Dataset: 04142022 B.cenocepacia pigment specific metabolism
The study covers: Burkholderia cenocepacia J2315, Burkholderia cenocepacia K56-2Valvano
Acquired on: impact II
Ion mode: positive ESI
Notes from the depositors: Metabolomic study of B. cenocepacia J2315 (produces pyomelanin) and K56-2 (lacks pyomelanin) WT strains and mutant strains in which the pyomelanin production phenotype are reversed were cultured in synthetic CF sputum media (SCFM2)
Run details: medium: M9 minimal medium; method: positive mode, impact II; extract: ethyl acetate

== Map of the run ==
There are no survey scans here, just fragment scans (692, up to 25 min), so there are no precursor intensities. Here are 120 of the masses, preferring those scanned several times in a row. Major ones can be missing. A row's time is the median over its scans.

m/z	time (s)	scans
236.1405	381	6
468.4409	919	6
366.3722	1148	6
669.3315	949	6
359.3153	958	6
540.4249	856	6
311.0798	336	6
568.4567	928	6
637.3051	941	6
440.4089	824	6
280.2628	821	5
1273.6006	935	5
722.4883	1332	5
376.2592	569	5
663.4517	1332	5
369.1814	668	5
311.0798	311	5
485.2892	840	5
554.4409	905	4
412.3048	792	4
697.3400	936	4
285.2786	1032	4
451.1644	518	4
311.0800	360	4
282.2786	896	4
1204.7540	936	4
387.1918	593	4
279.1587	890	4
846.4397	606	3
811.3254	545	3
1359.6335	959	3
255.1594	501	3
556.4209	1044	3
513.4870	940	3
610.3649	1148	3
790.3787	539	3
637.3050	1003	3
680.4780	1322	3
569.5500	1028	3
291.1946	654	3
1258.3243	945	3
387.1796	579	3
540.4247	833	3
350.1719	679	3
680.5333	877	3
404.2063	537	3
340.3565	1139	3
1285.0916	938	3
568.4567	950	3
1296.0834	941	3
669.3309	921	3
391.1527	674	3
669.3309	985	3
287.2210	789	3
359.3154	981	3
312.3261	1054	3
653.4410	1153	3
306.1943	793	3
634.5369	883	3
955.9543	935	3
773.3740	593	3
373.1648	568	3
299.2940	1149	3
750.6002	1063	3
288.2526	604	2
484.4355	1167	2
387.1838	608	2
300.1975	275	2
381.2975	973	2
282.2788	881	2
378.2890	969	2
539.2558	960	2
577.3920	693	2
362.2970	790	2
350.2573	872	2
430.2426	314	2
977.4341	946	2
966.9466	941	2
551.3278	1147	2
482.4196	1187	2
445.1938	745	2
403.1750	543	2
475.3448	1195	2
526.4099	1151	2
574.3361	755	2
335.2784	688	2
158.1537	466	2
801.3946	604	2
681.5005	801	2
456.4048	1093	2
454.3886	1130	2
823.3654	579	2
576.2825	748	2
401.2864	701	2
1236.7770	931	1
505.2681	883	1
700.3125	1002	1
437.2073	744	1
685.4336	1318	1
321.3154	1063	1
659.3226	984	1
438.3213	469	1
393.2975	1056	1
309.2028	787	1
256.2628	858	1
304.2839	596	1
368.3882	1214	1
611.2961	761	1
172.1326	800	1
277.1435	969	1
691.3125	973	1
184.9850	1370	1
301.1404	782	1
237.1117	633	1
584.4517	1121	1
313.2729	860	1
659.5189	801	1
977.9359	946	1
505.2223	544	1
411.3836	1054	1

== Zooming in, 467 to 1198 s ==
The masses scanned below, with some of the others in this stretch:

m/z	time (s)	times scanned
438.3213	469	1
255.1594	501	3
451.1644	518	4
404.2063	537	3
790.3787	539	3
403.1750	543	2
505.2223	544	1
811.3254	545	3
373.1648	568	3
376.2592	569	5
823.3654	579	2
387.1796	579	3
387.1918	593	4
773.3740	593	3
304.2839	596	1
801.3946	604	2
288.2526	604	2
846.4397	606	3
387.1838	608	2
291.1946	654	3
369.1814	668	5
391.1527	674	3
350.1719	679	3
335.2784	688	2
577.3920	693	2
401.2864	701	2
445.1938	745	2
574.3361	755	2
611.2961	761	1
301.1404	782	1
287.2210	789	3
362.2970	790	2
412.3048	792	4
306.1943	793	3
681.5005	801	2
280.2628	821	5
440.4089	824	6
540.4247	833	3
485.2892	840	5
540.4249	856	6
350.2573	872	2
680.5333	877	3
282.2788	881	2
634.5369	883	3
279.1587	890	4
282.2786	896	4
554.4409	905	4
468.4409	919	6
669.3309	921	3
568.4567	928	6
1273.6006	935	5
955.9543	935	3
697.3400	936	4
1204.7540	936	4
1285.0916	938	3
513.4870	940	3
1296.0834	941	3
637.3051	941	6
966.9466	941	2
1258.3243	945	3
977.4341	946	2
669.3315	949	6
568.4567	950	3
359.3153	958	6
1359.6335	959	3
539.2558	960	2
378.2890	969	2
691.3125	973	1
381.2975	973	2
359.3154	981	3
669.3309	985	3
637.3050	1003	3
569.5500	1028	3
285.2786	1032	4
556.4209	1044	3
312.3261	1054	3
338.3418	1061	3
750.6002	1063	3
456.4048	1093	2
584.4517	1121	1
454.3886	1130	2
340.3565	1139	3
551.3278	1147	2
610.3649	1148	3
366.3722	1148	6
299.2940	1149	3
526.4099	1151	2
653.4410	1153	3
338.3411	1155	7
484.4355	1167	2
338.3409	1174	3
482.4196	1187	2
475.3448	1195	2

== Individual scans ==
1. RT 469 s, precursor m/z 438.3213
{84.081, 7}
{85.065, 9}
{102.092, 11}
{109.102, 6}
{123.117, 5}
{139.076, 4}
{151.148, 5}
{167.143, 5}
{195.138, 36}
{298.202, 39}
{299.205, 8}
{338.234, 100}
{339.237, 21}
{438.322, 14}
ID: Fragments with one fitting formula: 167.143 C11H19O+, 151.148 C11H19+, 123.117 C9H15+, 109.102 C8H13+, 102.092 C5H12NO+, 85.065 C5H9O+, 84.081 C5H10N+. No formula scored well. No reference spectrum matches.

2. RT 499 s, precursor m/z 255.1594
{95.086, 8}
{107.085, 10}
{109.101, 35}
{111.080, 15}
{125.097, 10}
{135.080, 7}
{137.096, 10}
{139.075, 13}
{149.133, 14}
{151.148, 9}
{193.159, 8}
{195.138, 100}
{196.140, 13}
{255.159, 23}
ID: Ion C14H23O4+, likely [M+H]+ of C14H22O4; structure open. Estimated probability 0.89.
Fragment ions:
- 95.086 = C7H11+
- 107.085 = C8H11+
- 109.101 = C8H13+
- 111.080 = C7H11O+
- 125.097 = C8H13O+
- 135.080 = C9H11O+
- 137.096 = C9H13O+
- 139.075 = C8H11O2+
- 149.133 = C11H17+
- 151.148 = C11H19+
- 193.159 = C13H21O+
- 195.138 = C12H19O2+
- 255.159 = C14H23O4+ precursor

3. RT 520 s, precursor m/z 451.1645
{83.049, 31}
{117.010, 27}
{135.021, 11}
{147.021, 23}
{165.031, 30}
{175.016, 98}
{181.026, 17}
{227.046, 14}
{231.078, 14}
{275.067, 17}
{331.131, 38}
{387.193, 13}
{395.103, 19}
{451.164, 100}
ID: Best ion formula, uncertain: C19H33O8P2+. Estimated probability 0.61.
Fragment ions:
- 83.049 = C5H7O+
- 135.021 = C4H8O3P+
- 147.021 = C5H8O3P+
- 165.031 = C5H10O4P+
- 175.016 = C6H8O4P+
- 181.026 = C5H10O5P+
- 227.046 = C10H12O4P+
- 231.078 = C10H16O4P+
- 395.103 = C15H25O8P2+
- 451.164 = C19H33O8P2+ precursor

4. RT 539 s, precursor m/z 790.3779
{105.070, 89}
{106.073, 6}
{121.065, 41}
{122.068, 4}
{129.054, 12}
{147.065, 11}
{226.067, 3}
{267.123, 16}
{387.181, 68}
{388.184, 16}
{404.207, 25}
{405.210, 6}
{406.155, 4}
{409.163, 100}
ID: Ion C44H56NO12+, likely [2M+NH4]+ of C22H26O6; structure open. Another ion of the same compound would help confirm this. Estimated probability 0.72.
Fragment ions:
- 105.070 = C8H9+
- 121.065 = C8H9O+
- 129.054 = C6H9O3+
- 147.065 = C6H11O4+
- 267.123 = C14H19O5+
- 387.181 = C22H27O6+
- 404.207 = C22H30NO6+
- 409.163 = C24H25O6+

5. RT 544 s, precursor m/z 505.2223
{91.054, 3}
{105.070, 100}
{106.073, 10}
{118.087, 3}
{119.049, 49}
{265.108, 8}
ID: Fragments with one fitting formula: 105.070 C8H9+. Ranked ion formulas (unconfirmed): C31H29N4O3+, score 0.22. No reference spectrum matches.

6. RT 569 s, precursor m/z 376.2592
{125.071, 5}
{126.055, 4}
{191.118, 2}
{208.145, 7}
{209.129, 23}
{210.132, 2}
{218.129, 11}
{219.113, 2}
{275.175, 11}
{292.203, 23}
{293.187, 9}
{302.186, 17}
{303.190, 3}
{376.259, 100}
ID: Likely CC(C)(C)C(=O)Nc1cc(NC(=O)C(C)(C)C)cc(NC(=O)C(C)(C)C)c1 (C21H33N3O3, [M+H]+). Estimated probability 0.71. Class: Benzene and substituted derivatives.
Chance of each structure for C21H33N3O3 [M+H]+:
- CC(C)(C)C(=O)Nc1cc(NC(=O)C(C)(C)C)cc(NC(=O)C(C)(C)C)c1 71%
- something else 29%
Fragment ions:
- 125.071 = C6H9N2O+
- 126.055 = C6H8NO2+
- 191.118 = C11H15N2O+
- 208.145 = C11H18N3O+
- 209.129 = C11H17N2O2+
- 218.129 = C12H16N3O+
- 219.113 = C12H15N2O2+
- 275.175 = C16H23N2O2+ (*c1cc(NC(=O)C(C)(C)C)cc(NC(=O)C(C)(C)C)c1)
- 293.187 = C19H23N3+•
- 302.186 = C17H24N3O2+
- 376.259 = C21H34N3O3+ precursor

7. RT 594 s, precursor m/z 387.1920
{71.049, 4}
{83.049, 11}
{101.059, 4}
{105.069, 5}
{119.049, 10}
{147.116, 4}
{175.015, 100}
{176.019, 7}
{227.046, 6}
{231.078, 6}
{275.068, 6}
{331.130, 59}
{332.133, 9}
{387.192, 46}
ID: Best ion formula, uncertain: C19H32O6P+. Estimated probability 0.66.
Chance of each structure for C19H31O6P [M+H]+:
- CC(C)(C)c1ccc(OP2(=O)OCC(CO)(CO)CO2)c(C(C)(C)C)c1 (in silico) 18%
- something else 82%
Fragment ions:
- 71.049 = C4H7O+
- 83.049 = C5H7O+
- 101.059 = C5H9O2+
- 105.069 = C8H9+
- 119.049 = C8H7O+
- 147.116 = C11H15+
- 175.015 = C6H8O4P+
- 227.046 = C10H12O4P+
- 231.078 = C10H16O4P+
- 275.068 = C11H16O6P+
- 331.130 = C15H24O6P+
- 387.192 = C19H32O6P+ precursor

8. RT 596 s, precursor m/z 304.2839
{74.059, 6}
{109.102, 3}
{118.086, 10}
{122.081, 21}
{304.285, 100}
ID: Ion C17H38NO3+, likely [M+H]+ of C17H37NO3; structure open. Estimated probability 0.78.
Fragment ions:
- 74.059 = C3H8NO+
- 109.102 = C8H13+
- 118.086 = C5H12NO2+
- 122.081 = C4H12NO3+
- 304.285 = C17H38NO3+ precursor

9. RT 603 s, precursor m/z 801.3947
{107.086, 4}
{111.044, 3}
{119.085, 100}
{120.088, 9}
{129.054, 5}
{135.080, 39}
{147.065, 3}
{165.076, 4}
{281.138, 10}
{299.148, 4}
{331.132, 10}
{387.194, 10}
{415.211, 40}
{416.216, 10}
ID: Fragments with one fitting formula: 135.080 C9H11O+, 119.085 C9H11+. No formula scored well. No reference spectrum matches.

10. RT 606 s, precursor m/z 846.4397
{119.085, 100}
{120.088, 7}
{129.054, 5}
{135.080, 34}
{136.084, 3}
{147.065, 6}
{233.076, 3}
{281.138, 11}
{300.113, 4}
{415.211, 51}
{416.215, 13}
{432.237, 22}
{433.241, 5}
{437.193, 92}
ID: Fragments with one fitting formula: 147.065 C6H11O4+, 135.080 C9H11O+, 119.085 C9H11+. No formula scored well. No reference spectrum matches.

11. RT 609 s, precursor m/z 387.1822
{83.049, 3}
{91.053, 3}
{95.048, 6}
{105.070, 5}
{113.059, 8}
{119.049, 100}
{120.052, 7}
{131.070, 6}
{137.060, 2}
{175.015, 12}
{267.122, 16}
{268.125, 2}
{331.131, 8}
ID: Fragments with one fitting formula: 131.070 C6H11O3+, 113.059 C6H9O2+, 105.070 C8H9+. No formula scored well. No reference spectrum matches.

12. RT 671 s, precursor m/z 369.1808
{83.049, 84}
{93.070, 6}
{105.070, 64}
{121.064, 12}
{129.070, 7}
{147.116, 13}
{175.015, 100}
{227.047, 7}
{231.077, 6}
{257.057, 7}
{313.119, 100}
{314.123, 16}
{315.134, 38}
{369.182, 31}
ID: Best ion formula, uncertain: C19H30O5P+. Estimated probability 0.67.
Chance of each structure for C19H29O5P [M+H]+:
- CC(C)(C)c1ccc(OP2(=O)OCC3(COC3)CO2)c(C(C)(C)C)c1 (in silico) 14%
- something else 86%
Fragment ions:
- 83.049 = C5H7O+
- 93.070 = C7H9+
- 105.070 = C8H9+
- 121.064 = C8H9O+
- 129.070 = C10H9+
- 147.116 = C11H15+
- 175.015 = C6H8O4P+
- 227.047 = C10H12O4P+
- 231.077 = C10H16O4P+
- 257.057 = C11H14O5P+
- 313.119 = C15H22O5P+
- 315.134 = C15H24O5P+
- 369.182 = C19H30O5P+ precursor

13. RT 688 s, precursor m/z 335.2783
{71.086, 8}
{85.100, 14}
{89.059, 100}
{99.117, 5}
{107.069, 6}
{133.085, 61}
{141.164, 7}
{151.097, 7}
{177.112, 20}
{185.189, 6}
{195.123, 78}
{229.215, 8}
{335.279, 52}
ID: Tentatively 2-[2-[2-(2-decoxyethoxy)ethoxy]ethoxy]ethanol, CCCCCCCCCCOCCOCCOCCOCCO or a related isomer (C18H38O5, [M+H]+). Estimated probability 0.56. Class: Organooxygen compounds.
Fragment ions:
- 71.086 = C5H11+
- 85.100 = C6H13+
- 99.117 = C7H15+
- 107.069 = C4H11O3+
- 141.164 = C10H21+
- 185.189 = C12H25O+
- 195.123 = C8H19O5+
- 229.215 = C14H29O2+
- 335.279 = C18H39O5+ precursor

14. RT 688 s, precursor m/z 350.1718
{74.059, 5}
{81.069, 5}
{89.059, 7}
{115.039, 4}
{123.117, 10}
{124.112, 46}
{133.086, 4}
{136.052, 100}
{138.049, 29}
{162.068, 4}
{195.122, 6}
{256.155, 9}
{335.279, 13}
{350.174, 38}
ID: Fragments with one fitting formula: 124.112 C8H14N+, 123.117 C9H15+, 89.059 C4H9O2+. No formula scored well. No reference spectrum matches.

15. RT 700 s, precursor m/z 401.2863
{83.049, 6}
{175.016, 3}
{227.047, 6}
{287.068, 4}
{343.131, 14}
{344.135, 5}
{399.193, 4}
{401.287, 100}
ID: Best ion formula, uncertain: C20H42NaO6+. Another ion of the same compound would help confirm this.

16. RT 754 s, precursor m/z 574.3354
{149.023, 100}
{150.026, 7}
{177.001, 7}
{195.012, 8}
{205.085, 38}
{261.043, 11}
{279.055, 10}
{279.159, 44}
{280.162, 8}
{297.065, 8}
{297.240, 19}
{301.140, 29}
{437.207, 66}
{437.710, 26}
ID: Best ion formula, uncertain: C32H48NO8+. Another ion of the same compound would help confirm this. Estimated probability 0.60.
Fragment ions:
- 149.023 = C8H5O3+
- 205.085 = C12H13O3+
- 279.159 = C16H23O4+

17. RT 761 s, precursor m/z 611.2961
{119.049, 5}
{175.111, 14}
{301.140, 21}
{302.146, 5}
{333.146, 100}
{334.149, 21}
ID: Best ion formula, uncertain: C36H44NaO7+. Estimated probability 0.62.
Fragment ions:
- 119.049 = C8H7O+
- 175.111 = C12H15O+
- 301.140 = C16H22NaO4+
- 333.146 = C20H22NaO3+

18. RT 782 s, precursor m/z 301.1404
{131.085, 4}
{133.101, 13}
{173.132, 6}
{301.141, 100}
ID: Best ion formula, uncertain: C16H22NaO4+. A better scan would help confirm this. Estimated probability 0.81.
Chance of each structure for C16H22O4 [M+Na]+:
- O=C(O)C1C2CCCCC2=C2CCCCC2C1C(=O)O 10%
- CC(C)(Cc1cccc(CC(C)(C)C(=O)O)c1)C(=O)O 4%
- something else 86%
Fragment ions:
- 131.085 = C10H11+
- 133.101 = C10H13+
- 173.132 = C13H17+
- 301.141 = C16H22NaO4+ precursor

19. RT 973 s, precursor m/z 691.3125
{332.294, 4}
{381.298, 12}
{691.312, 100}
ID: Best ion formula, uncertain: C34H54NaO9P2+. Another ion of the same compound would help confirm this. Estimated probability 0.72.

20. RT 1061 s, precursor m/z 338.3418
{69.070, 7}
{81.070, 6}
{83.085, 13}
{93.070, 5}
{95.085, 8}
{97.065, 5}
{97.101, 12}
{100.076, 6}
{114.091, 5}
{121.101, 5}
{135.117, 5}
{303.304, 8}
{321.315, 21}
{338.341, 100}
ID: C22H43NO, seen as [M+H]+: FA 22:1 amide. (fatty acid amide).
Fragment ions:
- 81.070 = C6H9+
- 83.085 = C6H11+
- 93.070 = C7H9+
- 95.085 = C7H11+
- 97.065 = C6H9O+
- 97.101 = C7H13+
- 100.076 = C5H10NO+
- 114.091 = C6H12NO+
- 121.101 = C9H13+
- 135.117 = C10H15+
- 303.304 = C22H39+
- 321.315 = C22H41O+
- 338.341 = C22H44NO+ precursor

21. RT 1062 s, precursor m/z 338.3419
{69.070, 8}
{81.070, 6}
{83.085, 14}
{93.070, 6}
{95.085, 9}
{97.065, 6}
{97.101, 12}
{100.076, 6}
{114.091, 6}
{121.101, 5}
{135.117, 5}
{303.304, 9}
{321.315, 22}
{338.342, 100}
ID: FA 22:1 amide, C22H43NO, [M+H]+ (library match). The chain is known only by its carbons and double bonds. Belongs to fatty acid amide.
Fragment ions:
- 81.070 = C6H9+
- 83.085 = C6H11+
- 93.070 = C7H9+
- 95.085 = C7H11+
- 97.065 = C6H9O+
- 97.101 = C7H13+
- 100.076 = C5H10NO+
- 114.091 = C6H12NO+
- 121.101 = C9H13+
- 135.117 = C10H15+
- 303.304 = C22H39+
- 321.315 = C22H41O+
- 338.342 = C22H44NO+ precursor

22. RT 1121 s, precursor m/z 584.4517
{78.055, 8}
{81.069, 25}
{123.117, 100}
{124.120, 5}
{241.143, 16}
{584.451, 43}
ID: Ranked ion formulas (unconfirmed): C33H62NO7+, score 0.62. Under C33H62NO7+: assigned ions: 241.143 C13H21O4+, 123.117 C9H15+, 81.069 C6H9+, 78.055 C2H8NO2+. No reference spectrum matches.

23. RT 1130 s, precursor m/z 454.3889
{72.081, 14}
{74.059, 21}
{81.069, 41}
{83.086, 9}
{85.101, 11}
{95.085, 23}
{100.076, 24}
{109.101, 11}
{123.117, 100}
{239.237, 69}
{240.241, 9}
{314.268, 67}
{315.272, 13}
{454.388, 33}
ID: The ion is C27H52NO4+. Estimated probability 0.96.
Fragment ions:
- 72.081 = C4H10N+
- 74.059 = C3H8NO+
- 81.069 = C6H9+
- 83.086 = C6H11+
- 85.101 = C6H13+
- 95.085 = C7H11+
- 100.076 = C5H10NO+
- 109.101 = C8H13+
- 123.117 = C9H15+
- 239.237 = C16H31O+
- 314.268 = C18H36NO3+
- 454.388 = C27H52NO4+ precursor

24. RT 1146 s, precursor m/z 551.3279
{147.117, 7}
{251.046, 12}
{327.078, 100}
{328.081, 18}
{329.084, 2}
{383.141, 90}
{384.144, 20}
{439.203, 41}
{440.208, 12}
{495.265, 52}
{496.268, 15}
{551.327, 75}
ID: The ion is C34H48O4P+. Estimated probability 0.99. Class: Organic phosphoric acids and derivatives.
Fragment ions:
- 147.117 = C11H15+
- 251.046 = C12H12O4P+
- 327.078 = C18H16O4P+
- 383.141 = C22H24O4P+
- 439.203 = C26H32O4P+
- 495.265 = C30H40O4P+
- 551.327 = C34H48O4P+ precursor

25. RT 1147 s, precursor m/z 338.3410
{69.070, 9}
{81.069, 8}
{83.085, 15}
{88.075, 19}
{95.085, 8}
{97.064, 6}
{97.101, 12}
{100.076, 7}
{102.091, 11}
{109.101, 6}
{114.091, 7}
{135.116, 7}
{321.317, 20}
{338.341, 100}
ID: The ion is C22H44NO+. Estimated probability 1.00.
Fragment ions:
- 69.070 = C5H9+
- 81.069 = C6H9+
- 83.085 = C6H11+
- 88.075 = C4H10NO+
- 95.085 = C7H11+
- 97.064 = C6H9O+
- 97.101 = C7H13+
- 100.076 = C5H10NO+
- 102.091 = C5H12NO+
- 109.101 = C8H13+
- 114.091 = C6H12NO+
- 135.116 = C10H15+
- 338.341 = C22H44NO+ precursor

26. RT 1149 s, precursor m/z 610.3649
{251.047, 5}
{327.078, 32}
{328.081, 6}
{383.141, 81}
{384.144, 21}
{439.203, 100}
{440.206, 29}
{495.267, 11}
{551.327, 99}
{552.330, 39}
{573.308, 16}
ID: Ranked ion formulas (unconfirmed): C36H53NO5P+, score 0.11. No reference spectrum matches.

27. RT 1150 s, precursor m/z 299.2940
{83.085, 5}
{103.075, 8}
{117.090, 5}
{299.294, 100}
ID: Ion C19H39O2+, likely [M+H]+ of C19H38O2; structure open. Estimated probability 0.85.
Chance of each structure for C19H38O2 [M+H]+:
- Methyl stearate, CCCCCCCCCCCCCCCCCC(=O)OC 11%
- something else 89%
Fragment ions:
- 83.085 = C6H11+
- 103.075 = C5H11O2+
- 117.090 = C6H13O2+
- 299.294 = C19H39O2+ precursor

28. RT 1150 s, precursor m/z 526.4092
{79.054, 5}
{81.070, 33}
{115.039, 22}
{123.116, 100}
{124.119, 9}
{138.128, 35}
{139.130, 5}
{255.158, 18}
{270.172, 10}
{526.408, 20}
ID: Best ion formula, uncertain: C30H56NO6+. Estimated probability 0.60.
Fragment ions:
- 79.054 = C6H7+
- 81.070 = C6H9+
- 115.039 = C5H7O3+
- 123.116 = C9H15+
- 138.128 = C9H16N+
- 255.158 = C14H23O4+
- 526.408 = C30H56NO6+ precursor

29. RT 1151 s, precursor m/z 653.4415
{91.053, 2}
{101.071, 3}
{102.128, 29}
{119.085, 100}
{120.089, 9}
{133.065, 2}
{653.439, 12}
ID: Fragments with one fitting formula: 119.085 C9H11+, 102.128 C6H16N+. No formula scored well. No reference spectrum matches.

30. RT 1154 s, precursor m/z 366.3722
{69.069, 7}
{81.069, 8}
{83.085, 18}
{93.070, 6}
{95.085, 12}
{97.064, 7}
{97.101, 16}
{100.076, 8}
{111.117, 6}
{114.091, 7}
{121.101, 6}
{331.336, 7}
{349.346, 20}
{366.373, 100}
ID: Ion C24H48NO+, likely [M+H]+ of C24H47NO; structure open. Estimated probability 0.94. Class: Fatty Acyls.
Fragment ions:
- 69.069 = C5H9+
- 81.069 = C6H9+
- 83.085 = C6H11+
- 93.070 = C7H9+
- 95.085 = C7H11+
- 97.064 = C6H9O+
- 97.101 = C7H13+
- 100.076 = C5H10NO+
- 111.117 = C8H15+
- 114.091 = C6H12NO+
- 121.101 = C9H13+
- 331.336 = C24H43+
- 349.346 = C24H45O+
- 366.373 = C24H48NO+ precursor

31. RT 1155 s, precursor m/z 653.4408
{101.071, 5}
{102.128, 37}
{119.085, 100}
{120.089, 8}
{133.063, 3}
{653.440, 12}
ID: Fragments with one fitting formula: 119.085 C9H11+, 102.128 C6H16N+, 101.071 C4H9N2O+. Ranked ion formulas (unconfirmed): C41H57N4O3+, score 0.10. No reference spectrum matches.

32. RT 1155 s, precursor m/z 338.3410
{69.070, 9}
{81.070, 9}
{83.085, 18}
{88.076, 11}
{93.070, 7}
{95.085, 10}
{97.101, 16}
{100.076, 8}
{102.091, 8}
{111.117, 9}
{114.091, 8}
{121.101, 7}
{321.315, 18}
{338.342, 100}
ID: Ion C22H44NO+, likely [M+H]+ of C22H43NO; structure open. Estimated probability 0.94. Class: Fatty Acyls.
Fragment ions:
- 69.070 = C5H9+
- 81.070 = C6H9+
- 83.085 = C6H11+
- 88.076 = C4H10NO+
- 93.070 = C7H9+
- 95.085 = C7H11+
- 97.101 = C7H13+
- 100.076 = C5H10NO+
- 102.091 = C5H12NO+
- 111.117 = C8H15+
- 114.091 = C6H12NO+
- 121.101 = C9H13+
- 321.315 = C22H41O+
- 338.342 = C22H44NO+ precursor

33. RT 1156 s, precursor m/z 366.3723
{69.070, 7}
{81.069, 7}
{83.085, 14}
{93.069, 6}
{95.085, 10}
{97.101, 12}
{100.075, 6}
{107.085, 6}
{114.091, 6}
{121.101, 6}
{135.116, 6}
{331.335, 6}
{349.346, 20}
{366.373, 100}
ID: Ion C24H48NO+, likely [M+H]+ of C24H47NO; structure open. Estimated probability 0.93. Class: Fatty Acyls.
Fragment ions:
- 69.070 = C5H9+
- 81.069 = C6H9+
- 83.085 = C6H11+
- 93.069 = C7H9+
- 95.085 = C7H11+
- 97.101 = C7H13+
- 100.075 = C5H10NO+
- 107.085 = C8H11+
- 114.091 = C6H12NO+
- 121.101 = C9H13+
- 135.116 = C10H15+
- 331.335 = C24H43+
- 349.346 = C24H45O+
- 366.373 = C24H48NO+ precursor

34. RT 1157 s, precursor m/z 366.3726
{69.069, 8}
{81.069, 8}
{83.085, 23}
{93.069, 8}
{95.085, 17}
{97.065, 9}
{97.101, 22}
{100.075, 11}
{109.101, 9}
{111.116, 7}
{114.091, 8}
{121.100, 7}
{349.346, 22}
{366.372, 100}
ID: Ion C24H48NO+, likely [M+H]+ of C24H47NO; structure open. Estimated probability 0.94. Class: Fatty Acyls.
Fragment ions:
- 69.069 = C5H9+
- 81.069 = C6H9+
- 83.085 = C6H11+
- 93.069 = C7H9+
- 95.085 = C7H11+
- 97.065 = C6H9O+
- 97.101 = C7H13+
- 100.075 = C5H10NO+
- 109.101 = C8H13+
- 111.116 = C8H15+
- 114.091 = C6H12NO+
- 121.100 = C9H13+
- 349.346 = C24H45O+
- 366.372 = C24H48NO+ precursor

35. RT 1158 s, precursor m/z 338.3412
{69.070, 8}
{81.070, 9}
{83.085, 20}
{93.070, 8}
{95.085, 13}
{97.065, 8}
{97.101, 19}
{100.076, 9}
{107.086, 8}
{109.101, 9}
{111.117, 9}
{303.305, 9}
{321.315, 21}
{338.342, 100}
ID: Ion C22H44NO+, likely [M+H]+ of C22H43NO; structure open. Estimated probability 0.95. Class: Fatty Acyls.
Fragment ions:
- 69.070 = C5H9+
- 81.070 = C6H9+
- 83.085 = C6H11+
- 93.070 = C7H9+
- 95.085 = C7H11+
- 97.065 = C6H9O+
- 97.101 = C7H13+
- 100.076 = C5H10NO+
- 107.086 = C8H11+
- 109.101 = C8H13+
- 111.117 = C8H15+
- 303.305 = C22H39+
- 321.315 = C22H41O+
- 338.342 = C22H44NO+ precursor

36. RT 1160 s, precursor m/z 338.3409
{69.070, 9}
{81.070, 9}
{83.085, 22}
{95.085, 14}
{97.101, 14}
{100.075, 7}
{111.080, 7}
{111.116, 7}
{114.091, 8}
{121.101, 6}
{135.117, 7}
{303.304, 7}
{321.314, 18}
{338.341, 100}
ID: Ion C22H44NO+, likely [M+H]+ of C22H43NO; structure open. Estimated probability 0.95. Class: Fatty Acyls.
Fragment ions:
- 69.070 = C5H9+
- 81.070 = C6H9+
- 83.085 = C6H11+
- 95.085 = C7H11+
- 97.101 = C7H13+
- 100.075 = C5H10NO+
- 111.080 = C7H11O+
- 111.116 = C8H15+
- 114.091 = C6H12NO+
- 121.101 = C9H13+
- 135.117 = C10H15+
- 303.304 = C22H39+
- 321.314 = C22H41O+
- 338.341 = C22H44NO+ precursor

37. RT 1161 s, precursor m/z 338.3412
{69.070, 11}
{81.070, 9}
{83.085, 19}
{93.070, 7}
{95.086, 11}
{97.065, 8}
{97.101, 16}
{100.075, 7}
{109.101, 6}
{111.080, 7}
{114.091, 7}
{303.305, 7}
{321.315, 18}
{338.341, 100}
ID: Ion C22H44NO+, likely [M+H]+ of C22H43NO; structure open. Estimated probability 0.96. Class: Fatty Acyls.
Fragment ions:
- 69.070 = C5H9+
- 81.070 = C6H9+
- 83.085 = C6H11+
- 93.070 = C7H9+
- 95.086 = C7H11+
- 97.065 = C6H9O+
- 97.101 = C7H13+
- 100.075 = C5H10NO+
- 109.101 = C8H13+
- 111.080 = C7H11O+
- 114.091 = C6H12NO+
- 303.305 = C22H39+
- 321.315 = C22H41O+
- 338.341 = C22H44NO+ precursor

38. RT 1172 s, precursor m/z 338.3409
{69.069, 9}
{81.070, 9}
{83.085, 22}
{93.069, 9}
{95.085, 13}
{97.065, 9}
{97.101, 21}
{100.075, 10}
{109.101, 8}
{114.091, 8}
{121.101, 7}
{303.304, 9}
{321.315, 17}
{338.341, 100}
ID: Ion C22H44NO+, likely [M+H]+ of C22H43NO; structure open. Estimated probability 0.96. Class: Fatty Acyls.
Fragment ions:
- 69.069 = C5H9+
- 81.070 = C6H9+
- 83.085 = C6H11+
- 93.069 = C7H9+
- 95.085 = C7H11+
- 97.065 = C6H9O+
- 97.101 = C7H13+
- 100.075 = C5H10NO+
- 109.101 = C8H13+
- 114.091 = C6H12NO+
- 121.101 = C9H13+
- 303.304 = C22H39+
- 321.315 = C22H41O+
- 338.341 = C22H44NO+ precursor

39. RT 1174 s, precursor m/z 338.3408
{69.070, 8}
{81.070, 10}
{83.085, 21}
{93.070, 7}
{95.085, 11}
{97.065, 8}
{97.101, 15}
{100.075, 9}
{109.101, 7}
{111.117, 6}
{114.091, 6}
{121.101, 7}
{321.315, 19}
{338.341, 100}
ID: Ion C22H44NO+, likely [M+H]+ of C22H43NO; structure open. Estimated probability 0.96. Class: Fatty Acyls.
Fragment ions:
- 69.070 = C5H9+
- 81.070 = C6H9+
- 83.085 = C6H11+
- 93.070 = C7H9+
- 95.085 = C7H11+
- 97.065 = C6H9O+
- 97.101 = C7H13+
- 100.075 = C5H10NO+
- 109.101 = C8H13+
- 111.117 = C8H15+
- 114.091 = C6H12NO+
- 121.101 = C9H13+
- 321.315 = C22H41O+
- 338.341 = C22H44NO+ precursor

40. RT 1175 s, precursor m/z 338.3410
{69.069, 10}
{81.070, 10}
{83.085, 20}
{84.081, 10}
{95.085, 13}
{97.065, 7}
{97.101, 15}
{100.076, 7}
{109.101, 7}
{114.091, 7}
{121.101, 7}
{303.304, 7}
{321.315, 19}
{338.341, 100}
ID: Ion C22H44NO+, likely [M+H]+ of C22H43NO; structure open. Estimated probability 0.95. Class: Fatty Acyls.
Fragment ions:
- 69.069 = C5H9+
- 81.070 = C6H9+
- 83.085 = C6H11+
- 84.081 = C5H10N+
- 95.085 = C7H11+
- 97.065 = C6H9O+
- 97.101 = C7H13+
- 100.076 = C5H10NO+
- 109.101 = C8H13+
- 114.091 = C6H12NO+
- 121.101 = C9H13+
- 303.304 = C22H39+
- 321.315 = C22H41O+
- 338.341 = C22H44NO+ precursor

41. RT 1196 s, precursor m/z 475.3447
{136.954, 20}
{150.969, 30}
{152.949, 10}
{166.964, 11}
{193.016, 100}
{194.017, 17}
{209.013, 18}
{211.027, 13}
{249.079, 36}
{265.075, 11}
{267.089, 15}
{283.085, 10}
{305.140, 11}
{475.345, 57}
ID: Ranked ion formulas (unconfirmed): C26H51O5S+, score 0.14. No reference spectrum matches.

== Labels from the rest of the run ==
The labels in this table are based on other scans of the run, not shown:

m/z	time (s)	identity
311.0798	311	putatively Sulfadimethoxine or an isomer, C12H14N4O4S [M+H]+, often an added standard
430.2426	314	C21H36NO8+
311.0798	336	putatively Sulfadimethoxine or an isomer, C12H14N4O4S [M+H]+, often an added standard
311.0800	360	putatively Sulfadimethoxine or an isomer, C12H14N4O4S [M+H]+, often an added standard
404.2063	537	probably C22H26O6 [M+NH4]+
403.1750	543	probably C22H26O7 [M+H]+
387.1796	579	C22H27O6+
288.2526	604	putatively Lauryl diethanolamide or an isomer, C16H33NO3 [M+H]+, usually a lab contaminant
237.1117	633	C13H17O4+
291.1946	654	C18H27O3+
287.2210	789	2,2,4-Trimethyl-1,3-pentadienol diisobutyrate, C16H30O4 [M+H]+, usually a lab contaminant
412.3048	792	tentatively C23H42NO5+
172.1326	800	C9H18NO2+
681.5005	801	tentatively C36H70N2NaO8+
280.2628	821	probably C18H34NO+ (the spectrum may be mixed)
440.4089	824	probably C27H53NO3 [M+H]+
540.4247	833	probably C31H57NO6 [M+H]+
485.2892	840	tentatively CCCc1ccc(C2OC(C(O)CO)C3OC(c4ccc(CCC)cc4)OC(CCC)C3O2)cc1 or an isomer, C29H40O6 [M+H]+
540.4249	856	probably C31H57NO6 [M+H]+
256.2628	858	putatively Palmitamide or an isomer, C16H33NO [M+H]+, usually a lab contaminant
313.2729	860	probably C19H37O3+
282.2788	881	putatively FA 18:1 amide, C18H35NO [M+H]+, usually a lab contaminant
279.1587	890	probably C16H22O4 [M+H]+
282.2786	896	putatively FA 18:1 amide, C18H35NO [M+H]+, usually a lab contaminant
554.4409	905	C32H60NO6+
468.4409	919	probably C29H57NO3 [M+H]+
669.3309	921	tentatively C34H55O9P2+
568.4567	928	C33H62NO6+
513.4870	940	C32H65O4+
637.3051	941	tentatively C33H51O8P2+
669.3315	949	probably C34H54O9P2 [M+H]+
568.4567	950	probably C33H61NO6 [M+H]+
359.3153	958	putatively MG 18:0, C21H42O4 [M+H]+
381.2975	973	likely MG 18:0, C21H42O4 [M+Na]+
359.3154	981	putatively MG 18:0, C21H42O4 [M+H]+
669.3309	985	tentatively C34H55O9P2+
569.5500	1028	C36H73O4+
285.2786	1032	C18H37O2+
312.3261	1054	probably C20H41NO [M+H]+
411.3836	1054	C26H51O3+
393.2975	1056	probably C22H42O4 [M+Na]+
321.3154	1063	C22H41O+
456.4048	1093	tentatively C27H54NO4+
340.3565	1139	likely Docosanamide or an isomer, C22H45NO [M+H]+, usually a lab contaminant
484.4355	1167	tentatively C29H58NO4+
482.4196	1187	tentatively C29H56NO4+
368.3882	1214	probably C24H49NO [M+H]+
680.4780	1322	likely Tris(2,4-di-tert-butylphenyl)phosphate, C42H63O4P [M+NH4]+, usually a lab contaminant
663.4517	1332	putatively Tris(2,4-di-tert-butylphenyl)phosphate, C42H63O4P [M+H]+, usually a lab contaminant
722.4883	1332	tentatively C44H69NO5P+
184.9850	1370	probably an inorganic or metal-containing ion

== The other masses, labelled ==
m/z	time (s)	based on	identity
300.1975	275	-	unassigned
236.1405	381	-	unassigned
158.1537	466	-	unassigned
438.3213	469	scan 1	unassigned
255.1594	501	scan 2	probably C14H22O4 [M+H]+
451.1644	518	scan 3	tentatively C19H33O8P2+
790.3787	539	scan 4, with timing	probably [2M+NH4]+ of the molecule that gives 404.2063 (C22H26O6)
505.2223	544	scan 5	unassigned
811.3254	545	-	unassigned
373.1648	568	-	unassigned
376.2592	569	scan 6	likely CC(C)(C)C(=O)Nc1cc(NC(=O)C(C)(C)C)cc(NC(=O)C(C)(C)C)c1, C21H33N3O3 [M+H]+, usually a lab contaminant
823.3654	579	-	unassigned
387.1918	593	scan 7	tentatively C19H32O6P+
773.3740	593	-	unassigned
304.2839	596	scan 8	probably C17H37NO3 [M+H]+
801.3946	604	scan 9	unassigned
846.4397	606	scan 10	unassigned
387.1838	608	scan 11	unassigned
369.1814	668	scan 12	tentatively C19H30O5P+
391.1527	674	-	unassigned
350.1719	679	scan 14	unassigned
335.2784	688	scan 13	tentatively 2-[2-[2-(2-decoxyethoxy)ethoxy]ethoxy]ethanol or an isomer, C18H38O5 [M+H]+, usually a lab contaminant
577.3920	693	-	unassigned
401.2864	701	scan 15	tentatively C20H42NaO6+
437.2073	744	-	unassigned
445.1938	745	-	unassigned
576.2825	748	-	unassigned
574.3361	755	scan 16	tentatively C32H48NO8+
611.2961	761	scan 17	tentatively C36H44NaO7+
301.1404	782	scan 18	tentatively C16H22NaO4+
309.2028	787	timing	probably [M+Na]+ of the molecule that gives 287.2210 (C16H30O4), usually a lab contaminant
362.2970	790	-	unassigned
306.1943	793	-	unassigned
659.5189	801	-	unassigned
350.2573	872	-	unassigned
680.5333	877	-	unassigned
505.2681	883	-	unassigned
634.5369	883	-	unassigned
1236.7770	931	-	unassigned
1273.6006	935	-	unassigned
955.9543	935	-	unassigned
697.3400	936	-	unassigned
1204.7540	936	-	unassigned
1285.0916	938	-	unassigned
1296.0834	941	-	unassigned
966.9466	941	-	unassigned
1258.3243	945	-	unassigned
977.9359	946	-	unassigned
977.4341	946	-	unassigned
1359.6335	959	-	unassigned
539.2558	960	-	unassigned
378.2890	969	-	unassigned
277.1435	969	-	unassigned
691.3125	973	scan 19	tentatively C34H54NaO9P2+
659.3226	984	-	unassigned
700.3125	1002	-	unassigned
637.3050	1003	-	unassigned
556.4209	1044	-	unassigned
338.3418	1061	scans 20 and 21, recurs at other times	putatively FA 22:1 amide, C22H43NO [M+H]+, usually a lab contaminant (perhaps background, or a peak's tail)
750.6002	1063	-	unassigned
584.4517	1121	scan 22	unassigned
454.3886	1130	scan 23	C27H52NO4+
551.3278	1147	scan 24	C34H48O4P+
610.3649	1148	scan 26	unassigned
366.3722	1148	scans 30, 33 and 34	probably C24H47NO [M+H]+
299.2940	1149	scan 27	probably C19H38O2 [M+H]+
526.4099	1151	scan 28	tentatively C30H56NO6+
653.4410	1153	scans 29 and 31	unassigned
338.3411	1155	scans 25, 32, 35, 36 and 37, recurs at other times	probably C22H43NO [M+H]+ (perhaps background, or a peak's tail)
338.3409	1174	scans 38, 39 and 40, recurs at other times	probably C22H43NO [M+H]+ (perhaps background, or a peak's tail)
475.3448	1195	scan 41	unassigned
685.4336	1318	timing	probably [M+Na]+ of the molecule that gives 680.4780 (likely Tris(2,4-di-tert-butylphenyl)phosphate), usually a lab contaminant

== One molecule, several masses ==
- At 537 s, 2 masses probably come from one molecule, C22H26O6: 404.2063 [M+NH4]+ and 790.3787 [2M+NH4]+.
- At 789 s, 2 masses probably come from one molecule, 2,2,4-Trimethyl-1,3-pentadienol diisobutyrate (C16H30O4), usually a lab contaminant: 287.2210 [M+H]+ and 309.2028 [M+Na]+.
- At 1322 s, 2 masses probably come from one molecule, likely Tris(2,4-di-tert-butylphenyl)phosphate (C42H63O4P), usually a lab contaminant: 680.4780 [M+NH4]+ and 685.4336 [M+Na]+.